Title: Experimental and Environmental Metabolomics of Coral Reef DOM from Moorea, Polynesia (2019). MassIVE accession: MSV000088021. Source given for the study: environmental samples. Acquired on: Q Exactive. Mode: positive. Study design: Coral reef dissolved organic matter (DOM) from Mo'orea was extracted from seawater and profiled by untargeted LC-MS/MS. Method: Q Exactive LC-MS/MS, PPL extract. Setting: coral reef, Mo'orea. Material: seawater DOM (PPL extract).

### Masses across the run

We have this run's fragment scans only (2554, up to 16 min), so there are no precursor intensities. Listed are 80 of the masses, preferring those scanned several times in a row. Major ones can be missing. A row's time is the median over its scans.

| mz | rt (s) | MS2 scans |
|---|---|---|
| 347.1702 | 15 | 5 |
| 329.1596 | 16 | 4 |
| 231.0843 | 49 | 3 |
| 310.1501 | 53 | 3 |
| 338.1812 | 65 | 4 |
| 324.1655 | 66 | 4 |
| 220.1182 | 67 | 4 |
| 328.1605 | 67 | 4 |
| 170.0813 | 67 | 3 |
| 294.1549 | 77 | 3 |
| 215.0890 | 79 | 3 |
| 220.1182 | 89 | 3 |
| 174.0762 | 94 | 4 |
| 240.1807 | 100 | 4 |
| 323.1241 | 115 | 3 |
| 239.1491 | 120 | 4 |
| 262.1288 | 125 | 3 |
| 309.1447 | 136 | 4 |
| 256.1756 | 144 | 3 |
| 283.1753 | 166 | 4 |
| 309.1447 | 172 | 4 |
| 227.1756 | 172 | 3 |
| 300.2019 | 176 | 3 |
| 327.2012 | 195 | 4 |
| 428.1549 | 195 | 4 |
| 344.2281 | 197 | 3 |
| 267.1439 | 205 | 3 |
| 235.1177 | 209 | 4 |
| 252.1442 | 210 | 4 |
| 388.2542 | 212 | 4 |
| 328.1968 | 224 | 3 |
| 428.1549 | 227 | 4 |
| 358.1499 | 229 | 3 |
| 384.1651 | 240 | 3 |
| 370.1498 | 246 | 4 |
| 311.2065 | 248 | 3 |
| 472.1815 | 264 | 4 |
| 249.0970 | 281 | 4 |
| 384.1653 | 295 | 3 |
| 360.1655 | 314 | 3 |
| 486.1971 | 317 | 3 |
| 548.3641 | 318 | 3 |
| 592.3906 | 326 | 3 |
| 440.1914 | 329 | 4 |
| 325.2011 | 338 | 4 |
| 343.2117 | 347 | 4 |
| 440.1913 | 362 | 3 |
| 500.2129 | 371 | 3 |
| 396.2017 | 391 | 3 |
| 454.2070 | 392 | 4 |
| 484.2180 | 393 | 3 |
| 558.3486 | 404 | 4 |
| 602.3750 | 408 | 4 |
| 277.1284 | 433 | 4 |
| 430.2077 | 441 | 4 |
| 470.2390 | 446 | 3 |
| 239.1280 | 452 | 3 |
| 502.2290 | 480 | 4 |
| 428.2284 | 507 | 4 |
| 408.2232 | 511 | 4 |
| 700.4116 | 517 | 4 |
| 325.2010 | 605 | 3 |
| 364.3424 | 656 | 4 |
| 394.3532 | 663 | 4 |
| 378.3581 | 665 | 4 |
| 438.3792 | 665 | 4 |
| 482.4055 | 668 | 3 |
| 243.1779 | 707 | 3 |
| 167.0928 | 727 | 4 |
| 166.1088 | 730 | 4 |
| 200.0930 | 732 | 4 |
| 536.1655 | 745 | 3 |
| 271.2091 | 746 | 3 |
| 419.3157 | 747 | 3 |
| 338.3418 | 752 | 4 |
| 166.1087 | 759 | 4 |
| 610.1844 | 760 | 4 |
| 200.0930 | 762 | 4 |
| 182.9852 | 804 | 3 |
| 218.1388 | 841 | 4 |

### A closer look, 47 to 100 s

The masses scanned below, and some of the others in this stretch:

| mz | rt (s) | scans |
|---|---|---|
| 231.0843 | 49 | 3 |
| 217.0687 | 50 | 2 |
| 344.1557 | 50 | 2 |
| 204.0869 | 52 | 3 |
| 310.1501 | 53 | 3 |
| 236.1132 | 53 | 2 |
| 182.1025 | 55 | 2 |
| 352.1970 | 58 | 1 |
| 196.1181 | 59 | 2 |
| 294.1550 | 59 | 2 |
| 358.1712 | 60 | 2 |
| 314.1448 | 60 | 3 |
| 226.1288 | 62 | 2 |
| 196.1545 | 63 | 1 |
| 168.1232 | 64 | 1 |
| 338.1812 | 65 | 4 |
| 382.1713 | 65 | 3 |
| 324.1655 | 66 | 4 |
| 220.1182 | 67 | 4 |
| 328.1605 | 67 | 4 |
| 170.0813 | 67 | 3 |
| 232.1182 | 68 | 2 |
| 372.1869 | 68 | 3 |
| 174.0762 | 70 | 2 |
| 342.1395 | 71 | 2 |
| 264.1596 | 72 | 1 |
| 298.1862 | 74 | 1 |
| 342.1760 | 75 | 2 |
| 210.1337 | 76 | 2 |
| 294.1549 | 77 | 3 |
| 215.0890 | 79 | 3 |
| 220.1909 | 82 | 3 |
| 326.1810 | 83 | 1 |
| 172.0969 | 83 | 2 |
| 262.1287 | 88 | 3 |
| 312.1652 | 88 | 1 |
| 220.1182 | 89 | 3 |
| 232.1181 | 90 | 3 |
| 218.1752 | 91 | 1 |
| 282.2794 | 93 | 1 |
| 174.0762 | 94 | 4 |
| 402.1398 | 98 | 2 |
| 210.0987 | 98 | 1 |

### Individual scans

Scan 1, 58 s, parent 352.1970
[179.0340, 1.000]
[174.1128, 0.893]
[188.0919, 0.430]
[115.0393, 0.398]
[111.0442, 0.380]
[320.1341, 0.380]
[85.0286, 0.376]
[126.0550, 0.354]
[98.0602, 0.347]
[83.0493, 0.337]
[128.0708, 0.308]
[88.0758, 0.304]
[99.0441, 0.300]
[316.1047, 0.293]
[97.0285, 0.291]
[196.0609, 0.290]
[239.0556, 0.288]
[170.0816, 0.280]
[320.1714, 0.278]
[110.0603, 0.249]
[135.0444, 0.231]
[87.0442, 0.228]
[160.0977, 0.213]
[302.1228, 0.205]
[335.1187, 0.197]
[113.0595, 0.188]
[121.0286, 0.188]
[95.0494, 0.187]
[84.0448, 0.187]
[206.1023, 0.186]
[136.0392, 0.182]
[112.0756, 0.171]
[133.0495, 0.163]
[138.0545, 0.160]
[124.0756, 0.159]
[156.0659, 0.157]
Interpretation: Neutral losses: CH4O to 320.1714. Fragments with one fitting formula: 174.1128 C8H16NO3+, 128.0708 C6H10NO2+, 126.0550 C6H8NO2+, 124.0756 C7H10NO+, 115.0393 C5H7O3+, 113.0595 C6H9O2+, 112.0756 C6H10NO+, 111.0442 C6H7O2+, 110.0603 C6H8NO+, 99.0441 C5H7O2+, 98.0602 C5H8NO+, 97.0285 C5H5O2+, 95.0494 C6H7O+, 88.0758 C4H10NO+, 87.0442 C4H7O2+, 85.0286 C4H5O2+, 84.0448 C4H6NO+, 83.0493 C5H7O+.

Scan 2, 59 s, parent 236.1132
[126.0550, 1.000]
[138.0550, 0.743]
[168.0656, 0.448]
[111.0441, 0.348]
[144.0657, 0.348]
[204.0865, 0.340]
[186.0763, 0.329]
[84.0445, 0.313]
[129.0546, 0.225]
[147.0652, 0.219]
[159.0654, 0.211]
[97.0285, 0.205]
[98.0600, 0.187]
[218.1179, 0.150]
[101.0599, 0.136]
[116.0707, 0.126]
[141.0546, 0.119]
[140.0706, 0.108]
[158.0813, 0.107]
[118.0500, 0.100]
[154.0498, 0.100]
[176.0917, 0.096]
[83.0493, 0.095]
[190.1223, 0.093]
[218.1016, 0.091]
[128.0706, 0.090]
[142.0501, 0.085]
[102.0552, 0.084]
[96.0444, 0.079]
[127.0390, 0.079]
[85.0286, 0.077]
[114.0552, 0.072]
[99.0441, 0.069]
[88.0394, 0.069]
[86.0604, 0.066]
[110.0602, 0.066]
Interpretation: [M+H]+ of C9H17NO6; probably Methyl 2-acetamido-2-deoxy-glucopyranoside, COC1OC(CO)C(O)C(O)C1NC(C)=O or a near isomer. Estimated probability 0.74. Likely class: Organooxygen compounds.
Annotated peaks:
218.1016 C9H16NO5+
204.0865 C8H14NO5+
186.0763 C8H12NO4+
176.0917 C7H14NO4+
168.0656 C8H10NO3+
159.0654 C7H11O4+
158.0813 C7H12NO3+
154.0498 C7H8NO3+
147.0652 C6H11O4+
144.0657 C6H10NO3+
142.0501 C6H8NO3+
141.0546 C7H9O3+
140.0706 C7H10NO2+
138.0550 C7H8NO2+
129.0546 C6H9O3+
128.0706 C6H10NO2+
127.0390 C6H7O3+
126.0550 C6H8NO2+
118.0500 C4H8NO3+
116.0707 C5H10NO2+
114.0552 C5H8NO2+
111.0441 C6H7O2+
110.0602 C6H8NO+
102.0552 C4H8NO2+
101.0599 C5H9O2+
99.0441 C5H7O2+
98.0600 C5H8NO+
97.0285 C5H5O2+
96.0444 C5H6NO+
88.0394 C3H6NO2+
86.0604 C4H8NO+
85.0286 C4H5O2+
84.0445 C4H6NO+
83.0493 C5H7O+

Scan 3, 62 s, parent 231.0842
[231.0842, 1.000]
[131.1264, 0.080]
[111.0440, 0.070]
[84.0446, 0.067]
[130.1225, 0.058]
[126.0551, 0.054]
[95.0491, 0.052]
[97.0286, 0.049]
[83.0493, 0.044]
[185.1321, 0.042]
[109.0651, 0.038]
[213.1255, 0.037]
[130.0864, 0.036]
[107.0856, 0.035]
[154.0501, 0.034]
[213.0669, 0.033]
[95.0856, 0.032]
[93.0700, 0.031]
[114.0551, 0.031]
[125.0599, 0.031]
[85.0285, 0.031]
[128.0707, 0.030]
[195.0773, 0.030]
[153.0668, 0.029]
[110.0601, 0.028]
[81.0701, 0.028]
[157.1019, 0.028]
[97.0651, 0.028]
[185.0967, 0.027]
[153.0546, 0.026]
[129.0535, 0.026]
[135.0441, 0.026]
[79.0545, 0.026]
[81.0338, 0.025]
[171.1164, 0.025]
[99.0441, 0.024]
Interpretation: Ion formula C8H16NaO6+; adduct and structure open. This scan alone may not settle the call.

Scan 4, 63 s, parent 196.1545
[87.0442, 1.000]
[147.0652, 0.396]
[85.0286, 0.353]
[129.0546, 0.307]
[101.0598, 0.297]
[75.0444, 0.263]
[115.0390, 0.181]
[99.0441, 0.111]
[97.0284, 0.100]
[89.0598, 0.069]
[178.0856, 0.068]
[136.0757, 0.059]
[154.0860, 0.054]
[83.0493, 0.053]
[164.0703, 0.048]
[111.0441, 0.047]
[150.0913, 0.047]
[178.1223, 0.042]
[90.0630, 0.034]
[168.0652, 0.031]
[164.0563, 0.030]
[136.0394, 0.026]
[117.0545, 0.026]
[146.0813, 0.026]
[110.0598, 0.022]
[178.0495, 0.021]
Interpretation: Likely formula C8H18O4 ([M+NH4]+, ion C8H22NO4+). Estimated probability 0.85.
Annotated peaks:
101.0598 C5H9O2+
99.0441 C5H7O2+
89.0598 C4H9O2+
87.0442 C4H7O2+
85.0286 C4H5O2+
83.0493 C5H7O+
75.0444 C3H7O2+

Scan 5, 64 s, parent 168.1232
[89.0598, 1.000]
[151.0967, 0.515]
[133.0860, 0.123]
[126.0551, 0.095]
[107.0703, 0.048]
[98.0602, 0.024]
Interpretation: [M+NH4]+ of C6H14O4, probably Triethylene glycol, OCCOCCOCCO. Estimated probability 0.81.
Structure candidates for C6H14O4 [M+NH4]+, most likely first:
0.81 Triethylene glycol, OCCOCCOCCO
0.19 other
Annotated peaks:
151.0967 C6H15O4+
133.0860 C6H13O3+
107.0703 C4H11O3+ (piece *OCCOCCO)
89.0598 C4H9O2+ (piece *CCOCCO)

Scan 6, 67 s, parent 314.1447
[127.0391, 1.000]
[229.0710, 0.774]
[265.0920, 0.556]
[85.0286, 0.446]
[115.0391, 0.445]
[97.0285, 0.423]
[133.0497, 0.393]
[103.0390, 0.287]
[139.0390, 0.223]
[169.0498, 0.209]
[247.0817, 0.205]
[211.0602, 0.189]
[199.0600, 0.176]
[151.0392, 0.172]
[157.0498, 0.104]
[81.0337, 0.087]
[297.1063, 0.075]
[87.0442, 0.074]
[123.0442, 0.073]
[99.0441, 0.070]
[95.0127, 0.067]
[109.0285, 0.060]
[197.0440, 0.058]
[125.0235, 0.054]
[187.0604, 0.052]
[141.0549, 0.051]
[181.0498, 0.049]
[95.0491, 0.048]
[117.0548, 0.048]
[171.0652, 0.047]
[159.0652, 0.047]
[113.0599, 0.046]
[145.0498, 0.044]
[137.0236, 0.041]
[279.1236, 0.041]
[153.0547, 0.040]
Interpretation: Tentatively COC(=O)C1(OC)CC(O)C(O)C(C(O)C(O)CO)O1 or a related isomer (C11H20O9, [M+NH4]+). Estimated probability 0.50.
Structure candidates for C11H20O9 [M+NH4]+, most likely first:
0.20 COC(=O)C1(OC)CC(O)C(O)C(C(O)C(O)CO)O1
0.80 other
Annotated peaks:
265.0920 C10H17O8+
247.0817 C10H15O7+
229.0710 C10H13O6+
211.0602 C10H11O5+
199.0600 C9H11O5+
197.0440 C9H9O5+
187.0604 C8H11O5+
181.0498 C9H9O4+
171.0652 C8H11O4+
169.0498 C8H9O4+
159.0652 C7H11O4+
157.0498 C7H9O4+
151.0392 C8H7O3+
145.0498 C6H9O4+
141.0549 C7H9O3+
139.0390 C7H7O3+
137.0236 C7H5O3+
133.0497 C5H9O4+
127.0391 C6H7O3+
125.0235 C6H5O3+
123.0442 C7H7O2+
117.0548 C5H9O3+
115.0391 C5H7O3+
113.0599 C6H9O2+
109.0285 C6H5O2+
103.0390 C4H7O3+
99.0441 C5H7O2+
97.0285 C5H5O2+
95.0491 C6H7O+
95.0127 C5H3O2+
87.0442 C4H7O2+
85.0286 C4H5O2+
81.0337 C5H5O+

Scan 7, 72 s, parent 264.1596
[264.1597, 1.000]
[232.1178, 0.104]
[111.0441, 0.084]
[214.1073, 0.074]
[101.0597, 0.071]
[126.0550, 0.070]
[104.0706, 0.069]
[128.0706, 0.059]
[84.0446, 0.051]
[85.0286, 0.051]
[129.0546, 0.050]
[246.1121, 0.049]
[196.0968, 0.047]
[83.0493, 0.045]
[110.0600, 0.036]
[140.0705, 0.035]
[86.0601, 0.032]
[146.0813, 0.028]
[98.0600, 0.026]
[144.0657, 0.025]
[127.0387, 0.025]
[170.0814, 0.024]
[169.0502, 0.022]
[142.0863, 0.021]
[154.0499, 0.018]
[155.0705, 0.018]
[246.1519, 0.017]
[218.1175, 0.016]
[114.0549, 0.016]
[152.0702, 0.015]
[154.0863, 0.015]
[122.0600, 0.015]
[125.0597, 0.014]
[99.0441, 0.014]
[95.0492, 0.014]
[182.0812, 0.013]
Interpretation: Best ion formula, uncertain: C15H22NO3+. Estimated probability 0.84.
Annotated peaks:
264.1597 C15H22NO3+ precursor
218.1175 C13H16NO2+
196.0968 C10H14NO3+
182.0812 C9H12NO3+
170.0814 C8H12NO3+
155.0705 C8H11O3+
154.0863 C8H12NO2+
154.0499 C7H8NO3+
152.0702 C8H10NO2+
146.0813 C6H12NO3+
144.0657 C6H10NO3+
142.0863 C7H12NO2+
140.0705 C7H10NO2+
129.0546 C6H9O3+
128.0706 C6H10NO2+
127.0387 C6H7O3+
126.0550 C6H8NO2+
125.0597 C7H9O2+
122.0600 C7H8NO+
114.0549 C5H8NO2+
111.0441 C6H7O2+
110.0600 C6H8NO+
104.0706 C4H10NO2+
101.0597 C5H9O2+
99.0441 C5H7O2+
98.0600 C5H8NO+
95.0492 C6H7O+
86.0601 C4H8NO+
85.0286 C4H5O2+
84.0446 C4H6NO+
83.0493 C5H7O+

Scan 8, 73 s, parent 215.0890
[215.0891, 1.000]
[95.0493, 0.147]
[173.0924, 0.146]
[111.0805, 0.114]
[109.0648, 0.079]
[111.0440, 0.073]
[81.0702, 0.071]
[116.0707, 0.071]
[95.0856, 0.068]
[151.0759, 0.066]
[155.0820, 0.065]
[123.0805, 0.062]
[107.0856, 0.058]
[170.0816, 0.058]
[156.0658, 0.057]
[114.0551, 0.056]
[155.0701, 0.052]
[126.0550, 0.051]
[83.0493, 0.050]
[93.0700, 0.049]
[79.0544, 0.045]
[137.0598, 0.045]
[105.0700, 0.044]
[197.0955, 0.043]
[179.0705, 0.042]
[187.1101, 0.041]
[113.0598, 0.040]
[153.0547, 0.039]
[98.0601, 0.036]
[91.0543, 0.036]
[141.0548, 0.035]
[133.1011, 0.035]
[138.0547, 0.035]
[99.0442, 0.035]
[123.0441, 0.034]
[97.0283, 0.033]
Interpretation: Likely formula C8H16O5 ([M+Na]+, ion C8H16NaO5+). Estimated probability 0.85.
Annotated peaks:
215.0891 C8H16NaO5+ precursor
155.0701 C8H11O3+
141.0548 C7H9O3+
137.0598 C8H9O2+
123.0805 C8H11O+
123.0441 C7H7O2+
113.0598 C6H9O2+
111.0805 C7H11O+
111.0440 C6H7O2+
109.0648 C7H9O+
107.0856 C8H11+
105.0700 C8H9+
99.0442 C5H7O2+
97.0283 C5H5O2+
95.0856 C7H11+
95.0493 C6H7O+
93.0700 C7H9+
91.0543 C7H7+
83.0493 C5H7O+
81.0702 C6H9+
79.0544 C6H7+

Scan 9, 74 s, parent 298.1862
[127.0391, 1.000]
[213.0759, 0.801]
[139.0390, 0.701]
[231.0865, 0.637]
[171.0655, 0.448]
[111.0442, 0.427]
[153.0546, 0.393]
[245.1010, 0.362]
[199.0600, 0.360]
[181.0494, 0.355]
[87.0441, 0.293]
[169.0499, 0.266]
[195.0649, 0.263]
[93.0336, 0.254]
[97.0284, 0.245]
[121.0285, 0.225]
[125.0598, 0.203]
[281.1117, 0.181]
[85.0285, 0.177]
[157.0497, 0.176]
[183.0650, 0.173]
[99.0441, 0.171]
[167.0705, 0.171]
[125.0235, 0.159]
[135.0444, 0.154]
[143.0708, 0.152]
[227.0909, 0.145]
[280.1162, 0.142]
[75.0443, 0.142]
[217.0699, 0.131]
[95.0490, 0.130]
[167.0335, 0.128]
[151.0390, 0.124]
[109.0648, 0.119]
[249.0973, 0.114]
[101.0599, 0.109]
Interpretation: Likely formula C12H24O7 ([M+NH4]+, ion C12H28NO7+). This scan alone may not settle the call. Estimated probability 0.91.
Structure candidates for C12H24O7 [M+NH4]+, most likely first:
0.43 CCOC(=O)COCCOCCOCCOCCO
0.57 other
Annotated peaks:
167.0705 C9H11O3+
157.0497 C7H9O4+
153.0546 C8H9O3+
151.0390 C8H7O3+
143.0708 C7H11O3+
139.0390 C7H7O3+
135.0444 C8H7O2+
127.0391 C6H7O3+
125.0598 C7H9O2+
125.0235 C6H5O3+
121.0285 C7H5O2+
111.0442 C6H7O2+
109.0648 C7H9O+
101.0599 C5H9O2+
99.0441 C5H7O2+
97.0284 C5H5O2+
95.0490 C6H7O+
93.0336 C6H5O+
87.0441 C4H7O2+
85.0285 C4H5O2+
75.0443 C3H7O2+

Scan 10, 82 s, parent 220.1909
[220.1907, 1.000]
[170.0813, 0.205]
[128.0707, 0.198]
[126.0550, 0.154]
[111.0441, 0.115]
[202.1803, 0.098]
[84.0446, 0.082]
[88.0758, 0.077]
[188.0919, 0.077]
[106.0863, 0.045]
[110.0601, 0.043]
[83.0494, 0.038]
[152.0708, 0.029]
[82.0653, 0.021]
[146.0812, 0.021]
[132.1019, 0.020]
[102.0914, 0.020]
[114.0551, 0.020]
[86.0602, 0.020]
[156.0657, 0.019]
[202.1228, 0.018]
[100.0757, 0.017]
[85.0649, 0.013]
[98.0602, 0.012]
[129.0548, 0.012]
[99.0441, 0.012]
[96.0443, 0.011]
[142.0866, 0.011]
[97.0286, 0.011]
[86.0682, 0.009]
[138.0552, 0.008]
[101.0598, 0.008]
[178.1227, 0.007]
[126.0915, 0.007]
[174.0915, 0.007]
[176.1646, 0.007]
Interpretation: Best ion formula, uncertain: C11H26NO3+.

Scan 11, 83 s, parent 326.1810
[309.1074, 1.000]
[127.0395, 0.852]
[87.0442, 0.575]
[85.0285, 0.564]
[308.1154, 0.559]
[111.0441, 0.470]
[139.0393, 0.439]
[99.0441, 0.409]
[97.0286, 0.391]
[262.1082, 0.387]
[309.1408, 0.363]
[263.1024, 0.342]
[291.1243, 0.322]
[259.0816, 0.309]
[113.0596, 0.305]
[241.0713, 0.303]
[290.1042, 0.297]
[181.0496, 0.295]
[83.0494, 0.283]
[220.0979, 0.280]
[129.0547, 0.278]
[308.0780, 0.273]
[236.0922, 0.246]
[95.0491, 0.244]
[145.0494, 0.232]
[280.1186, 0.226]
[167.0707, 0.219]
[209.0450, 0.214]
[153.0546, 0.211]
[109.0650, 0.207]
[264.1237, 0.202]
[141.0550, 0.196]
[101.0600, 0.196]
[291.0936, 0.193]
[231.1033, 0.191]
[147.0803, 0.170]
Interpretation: Best ion formula, uncertain: C13H28NO8+. The call may need more than this one scan.

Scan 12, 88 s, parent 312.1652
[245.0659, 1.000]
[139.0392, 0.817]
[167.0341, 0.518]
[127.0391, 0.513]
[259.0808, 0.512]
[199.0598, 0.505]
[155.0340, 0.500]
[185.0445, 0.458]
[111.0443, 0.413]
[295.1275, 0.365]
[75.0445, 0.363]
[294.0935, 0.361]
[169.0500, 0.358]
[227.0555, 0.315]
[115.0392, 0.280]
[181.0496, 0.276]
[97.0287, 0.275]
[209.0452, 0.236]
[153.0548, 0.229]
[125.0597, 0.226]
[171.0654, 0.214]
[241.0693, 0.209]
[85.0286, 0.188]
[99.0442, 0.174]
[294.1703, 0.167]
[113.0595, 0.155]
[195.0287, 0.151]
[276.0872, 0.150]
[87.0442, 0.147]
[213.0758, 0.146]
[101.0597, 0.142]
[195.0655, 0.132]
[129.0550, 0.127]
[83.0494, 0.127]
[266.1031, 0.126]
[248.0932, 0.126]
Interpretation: Best ion formula, uncertain: C12H26NO8+. Another ion of the same compound would help confirm this. Estimated probability 0.56.
Annotated peaks:
213.0758 C10H13O5+
199.0598 C9H11O5+
195.0655 C10H11O4+
181.0496 C9H9O4+
171.0654 C8H11O4+
169.0500 C8H9O4+
167.0341 C8H7O4+
155.0340 C7H7O4+
153.0548 C8H9O3+
139.0392 C7H7O3+
129.0550 C6H9O3+
127.0391 C6H7O3+
125.0597 C7H9O2+
115.0392 C5H7O3+
113.0595 C6H9O2+
111.0443 C6H7O2+
101.0597 C5H9O2+
99.0442 C5H7O2+
97.0287 C5H5O2+
87.0442 C4H7O2+
85.0286 C4H5O2+
83.0494 C5H7O+
75.0445 C3H7O2+

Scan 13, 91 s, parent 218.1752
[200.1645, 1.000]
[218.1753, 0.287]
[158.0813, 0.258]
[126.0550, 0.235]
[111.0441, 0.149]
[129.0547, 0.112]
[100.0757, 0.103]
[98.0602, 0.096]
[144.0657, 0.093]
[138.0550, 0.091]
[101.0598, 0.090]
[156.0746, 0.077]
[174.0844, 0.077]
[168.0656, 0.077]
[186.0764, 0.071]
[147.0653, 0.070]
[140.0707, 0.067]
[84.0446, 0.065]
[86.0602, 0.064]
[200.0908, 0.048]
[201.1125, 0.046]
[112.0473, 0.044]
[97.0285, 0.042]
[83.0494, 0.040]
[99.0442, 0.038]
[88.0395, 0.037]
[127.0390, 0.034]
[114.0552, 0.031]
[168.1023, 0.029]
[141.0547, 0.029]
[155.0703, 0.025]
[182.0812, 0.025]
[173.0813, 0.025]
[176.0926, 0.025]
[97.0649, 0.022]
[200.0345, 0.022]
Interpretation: Likely formula C11H23NO3 ([M+H]+, ion C11H24NO3+). Estimated probability 0.71.
Annotated peaks:
218.1753 C11H24NO3+ precursor
200.1645 C11H22NO2+
111.0441 C6H7O2+
101.0598 C5H9O2+
100.0757 C5H10NO+
98.0602 C5H8NO+
97.0285 C5H5O2+
86.0602 C4H8NO+
84.0446 C4H6NO+

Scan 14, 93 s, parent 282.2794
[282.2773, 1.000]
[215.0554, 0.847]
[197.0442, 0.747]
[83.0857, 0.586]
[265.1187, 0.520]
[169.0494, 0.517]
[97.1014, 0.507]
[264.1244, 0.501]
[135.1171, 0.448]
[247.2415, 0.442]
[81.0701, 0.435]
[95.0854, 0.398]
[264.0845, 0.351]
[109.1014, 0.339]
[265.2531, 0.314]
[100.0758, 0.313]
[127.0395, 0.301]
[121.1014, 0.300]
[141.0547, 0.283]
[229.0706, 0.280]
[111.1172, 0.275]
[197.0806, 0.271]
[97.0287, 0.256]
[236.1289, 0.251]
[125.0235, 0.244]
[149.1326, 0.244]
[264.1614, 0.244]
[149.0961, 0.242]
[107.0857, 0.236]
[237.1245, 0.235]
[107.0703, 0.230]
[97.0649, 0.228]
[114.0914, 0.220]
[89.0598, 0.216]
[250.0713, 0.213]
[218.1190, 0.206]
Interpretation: Ion formula C18H36NO+; adduct and structure open.

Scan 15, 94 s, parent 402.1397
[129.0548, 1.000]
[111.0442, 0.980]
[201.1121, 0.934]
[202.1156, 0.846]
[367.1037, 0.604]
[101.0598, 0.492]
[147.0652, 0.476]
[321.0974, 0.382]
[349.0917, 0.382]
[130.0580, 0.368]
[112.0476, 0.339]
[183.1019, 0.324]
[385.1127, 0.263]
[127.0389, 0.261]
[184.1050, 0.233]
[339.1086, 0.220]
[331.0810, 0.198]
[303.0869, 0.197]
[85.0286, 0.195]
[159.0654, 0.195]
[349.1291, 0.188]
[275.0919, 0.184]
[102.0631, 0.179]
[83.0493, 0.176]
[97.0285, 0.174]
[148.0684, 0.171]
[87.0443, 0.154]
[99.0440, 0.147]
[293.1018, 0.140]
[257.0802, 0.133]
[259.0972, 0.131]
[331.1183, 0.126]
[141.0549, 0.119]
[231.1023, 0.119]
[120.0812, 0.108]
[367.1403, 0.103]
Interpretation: Likely formula C17H20O10 ([M+NH4]+, ion C17H24NO10+). Estimated probability 0.89.
Annotated peaks:
385.1127 C17H21O10+
367.1037 C17H19O9+
349.0917 C17H17O8+
339.1086 C16H19O8+
331.0810 C17H15O7+
321.0974 C16H17O7+
303.0869 C16H15O6+
293.1018 C15H17O6+
275.0919 C15H15O5+
259.0972 C15H15O4+
257.0802 C15H13O4+
231.1023 C14H15O3+
201.1121 C10H17O4+
183.1019 C10H15O3+
159.0654 C7H11O4+
147.0652 C6H11O4+
141.0549 C7H9O3+
129.0548 C6H9O3+
127.0389 C6H7O3+
111.0442 C6H7O2+
101.0598 C5H9O2+
99.0440 C5H7O2+
97.0285 C5H5O2+
87.0443 C4H7O2+
85.0286 C4H5O2+
83.0493 C5H7O+

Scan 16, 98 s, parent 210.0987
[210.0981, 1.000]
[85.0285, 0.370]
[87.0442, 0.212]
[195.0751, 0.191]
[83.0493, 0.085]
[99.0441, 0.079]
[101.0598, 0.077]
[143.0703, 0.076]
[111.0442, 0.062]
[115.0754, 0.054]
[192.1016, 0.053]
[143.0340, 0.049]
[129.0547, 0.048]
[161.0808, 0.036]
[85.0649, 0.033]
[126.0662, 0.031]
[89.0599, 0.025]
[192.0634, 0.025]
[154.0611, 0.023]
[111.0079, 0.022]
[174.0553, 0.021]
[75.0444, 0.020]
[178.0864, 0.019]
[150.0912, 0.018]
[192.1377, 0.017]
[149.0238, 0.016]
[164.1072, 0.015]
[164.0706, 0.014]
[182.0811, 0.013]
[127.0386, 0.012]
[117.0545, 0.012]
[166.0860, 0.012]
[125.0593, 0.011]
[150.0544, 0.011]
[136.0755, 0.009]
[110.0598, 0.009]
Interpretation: Likely formula C8H11N5O2 ([M+H]+, ion C8H12N5O2+). Estimated probability 0.96.
Annotated peaks:
210.0981 C8H12N5O2+ precursor
195.0751 C7H9N5O2+•
154.0611 C6H8N3O2+
126.0662 C5H8N3O+
101.0598 C5H9O2+
99.0441 C5H7O2+
87.0442 C4H7O2+
85.0649 C5H9O+
85.0285 C4H5O2+
83.0493 C5H7O+
75.0444 C3H7O2+

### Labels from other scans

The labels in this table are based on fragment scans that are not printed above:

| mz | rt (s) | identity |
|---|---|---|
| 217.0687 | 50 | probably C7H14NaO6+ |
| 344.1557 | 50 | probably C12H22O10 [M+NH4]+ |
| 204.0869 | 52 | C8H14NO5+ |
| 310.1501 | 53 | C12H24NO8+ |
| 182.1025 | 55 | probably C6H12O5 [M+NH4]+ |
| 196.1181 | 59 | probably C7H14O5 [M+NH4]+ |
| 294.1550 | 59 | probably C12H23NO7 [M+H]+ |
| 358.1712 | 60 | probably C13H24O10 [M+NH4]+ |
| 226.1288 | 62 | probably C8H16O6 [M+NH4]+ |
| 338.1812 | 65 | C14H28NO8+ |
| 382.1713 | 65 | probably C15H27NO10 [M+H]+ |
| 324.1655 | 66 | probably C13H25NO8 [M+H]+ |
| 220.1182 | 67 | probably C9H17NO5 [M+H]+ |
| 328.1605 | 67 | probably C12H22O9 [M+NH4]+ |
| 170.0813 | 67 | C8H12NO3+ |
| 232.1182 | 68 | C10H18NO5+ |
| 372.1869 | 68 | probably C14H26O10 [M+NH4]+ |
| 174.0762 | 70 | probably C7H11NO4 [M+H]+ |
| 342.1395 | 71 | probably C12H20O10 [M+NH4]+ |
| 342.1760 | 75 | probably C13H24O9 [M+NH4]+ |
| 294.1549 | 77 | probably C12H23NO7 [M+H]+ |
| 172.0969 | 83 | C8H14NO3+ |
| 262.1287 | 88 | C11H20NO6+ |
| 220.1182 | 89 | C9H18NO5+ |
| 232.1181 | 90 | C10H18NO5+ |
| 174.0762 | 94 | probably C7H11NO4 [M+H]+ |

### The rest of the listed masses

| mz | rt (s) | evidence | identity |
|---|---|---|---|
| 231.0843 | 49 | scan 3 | probably C8H16NaO6+ |
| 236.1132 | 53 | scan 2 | likely Methyl 2-acetamido-2-deoxy-glucopyranoside or an isomer, C9H17NO6 [M+H]+ |
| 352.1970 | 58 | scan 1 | unknown |
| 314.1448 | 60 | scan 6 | tentatively COC(=O)C1(OC)CC(O)C(O)C(C(O)C(O)CO)O1 or an isomer, C11H20O9 [M+NH4]+ |
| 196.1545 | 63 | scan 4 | probably C8H18O4 [M+NH4]+ |
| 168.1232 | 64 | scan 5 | likely Triethylene glycol, C6H14O4 [M+NH4]+, usually a lab contaminant |
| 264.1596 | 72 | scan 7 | tentatively C15H22NO3+ |
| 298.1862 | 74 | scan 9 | probably C12H24O7 [M+NH4]+ |
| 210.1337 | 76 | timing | probably [M+NH4]+ of the molecule that gives 215.0890 (C8H16O5) |
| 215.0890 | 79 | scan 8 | probably C8H16O5 [M+Na]+ |
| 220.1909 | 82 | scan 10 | tentatively C11H26NO3+ |
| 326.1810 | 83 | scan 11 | tentatively C13H28NO8+ |
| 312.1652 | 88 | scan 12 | tentatively C12H26NO8+ |
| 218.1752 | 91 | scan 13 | probably C11H23NO3 [M+H]+ |
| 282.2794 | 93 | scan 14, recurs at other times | probably C18H36NO+ (perhaps background, or a peak's tail) |
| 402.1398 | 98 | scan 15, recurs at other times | probably C17H20O10 [M+NH4]+ (perhaps background, or a peak's tail) |
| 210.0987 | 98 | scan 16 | probably C8H11N5O2 [M+H]+ |

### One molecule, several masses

- At 79 s, 2 masses probably come from one molecule, C8H16O5: 215.0890 [M+Na]+ and 210.1337 [M+NH4]+.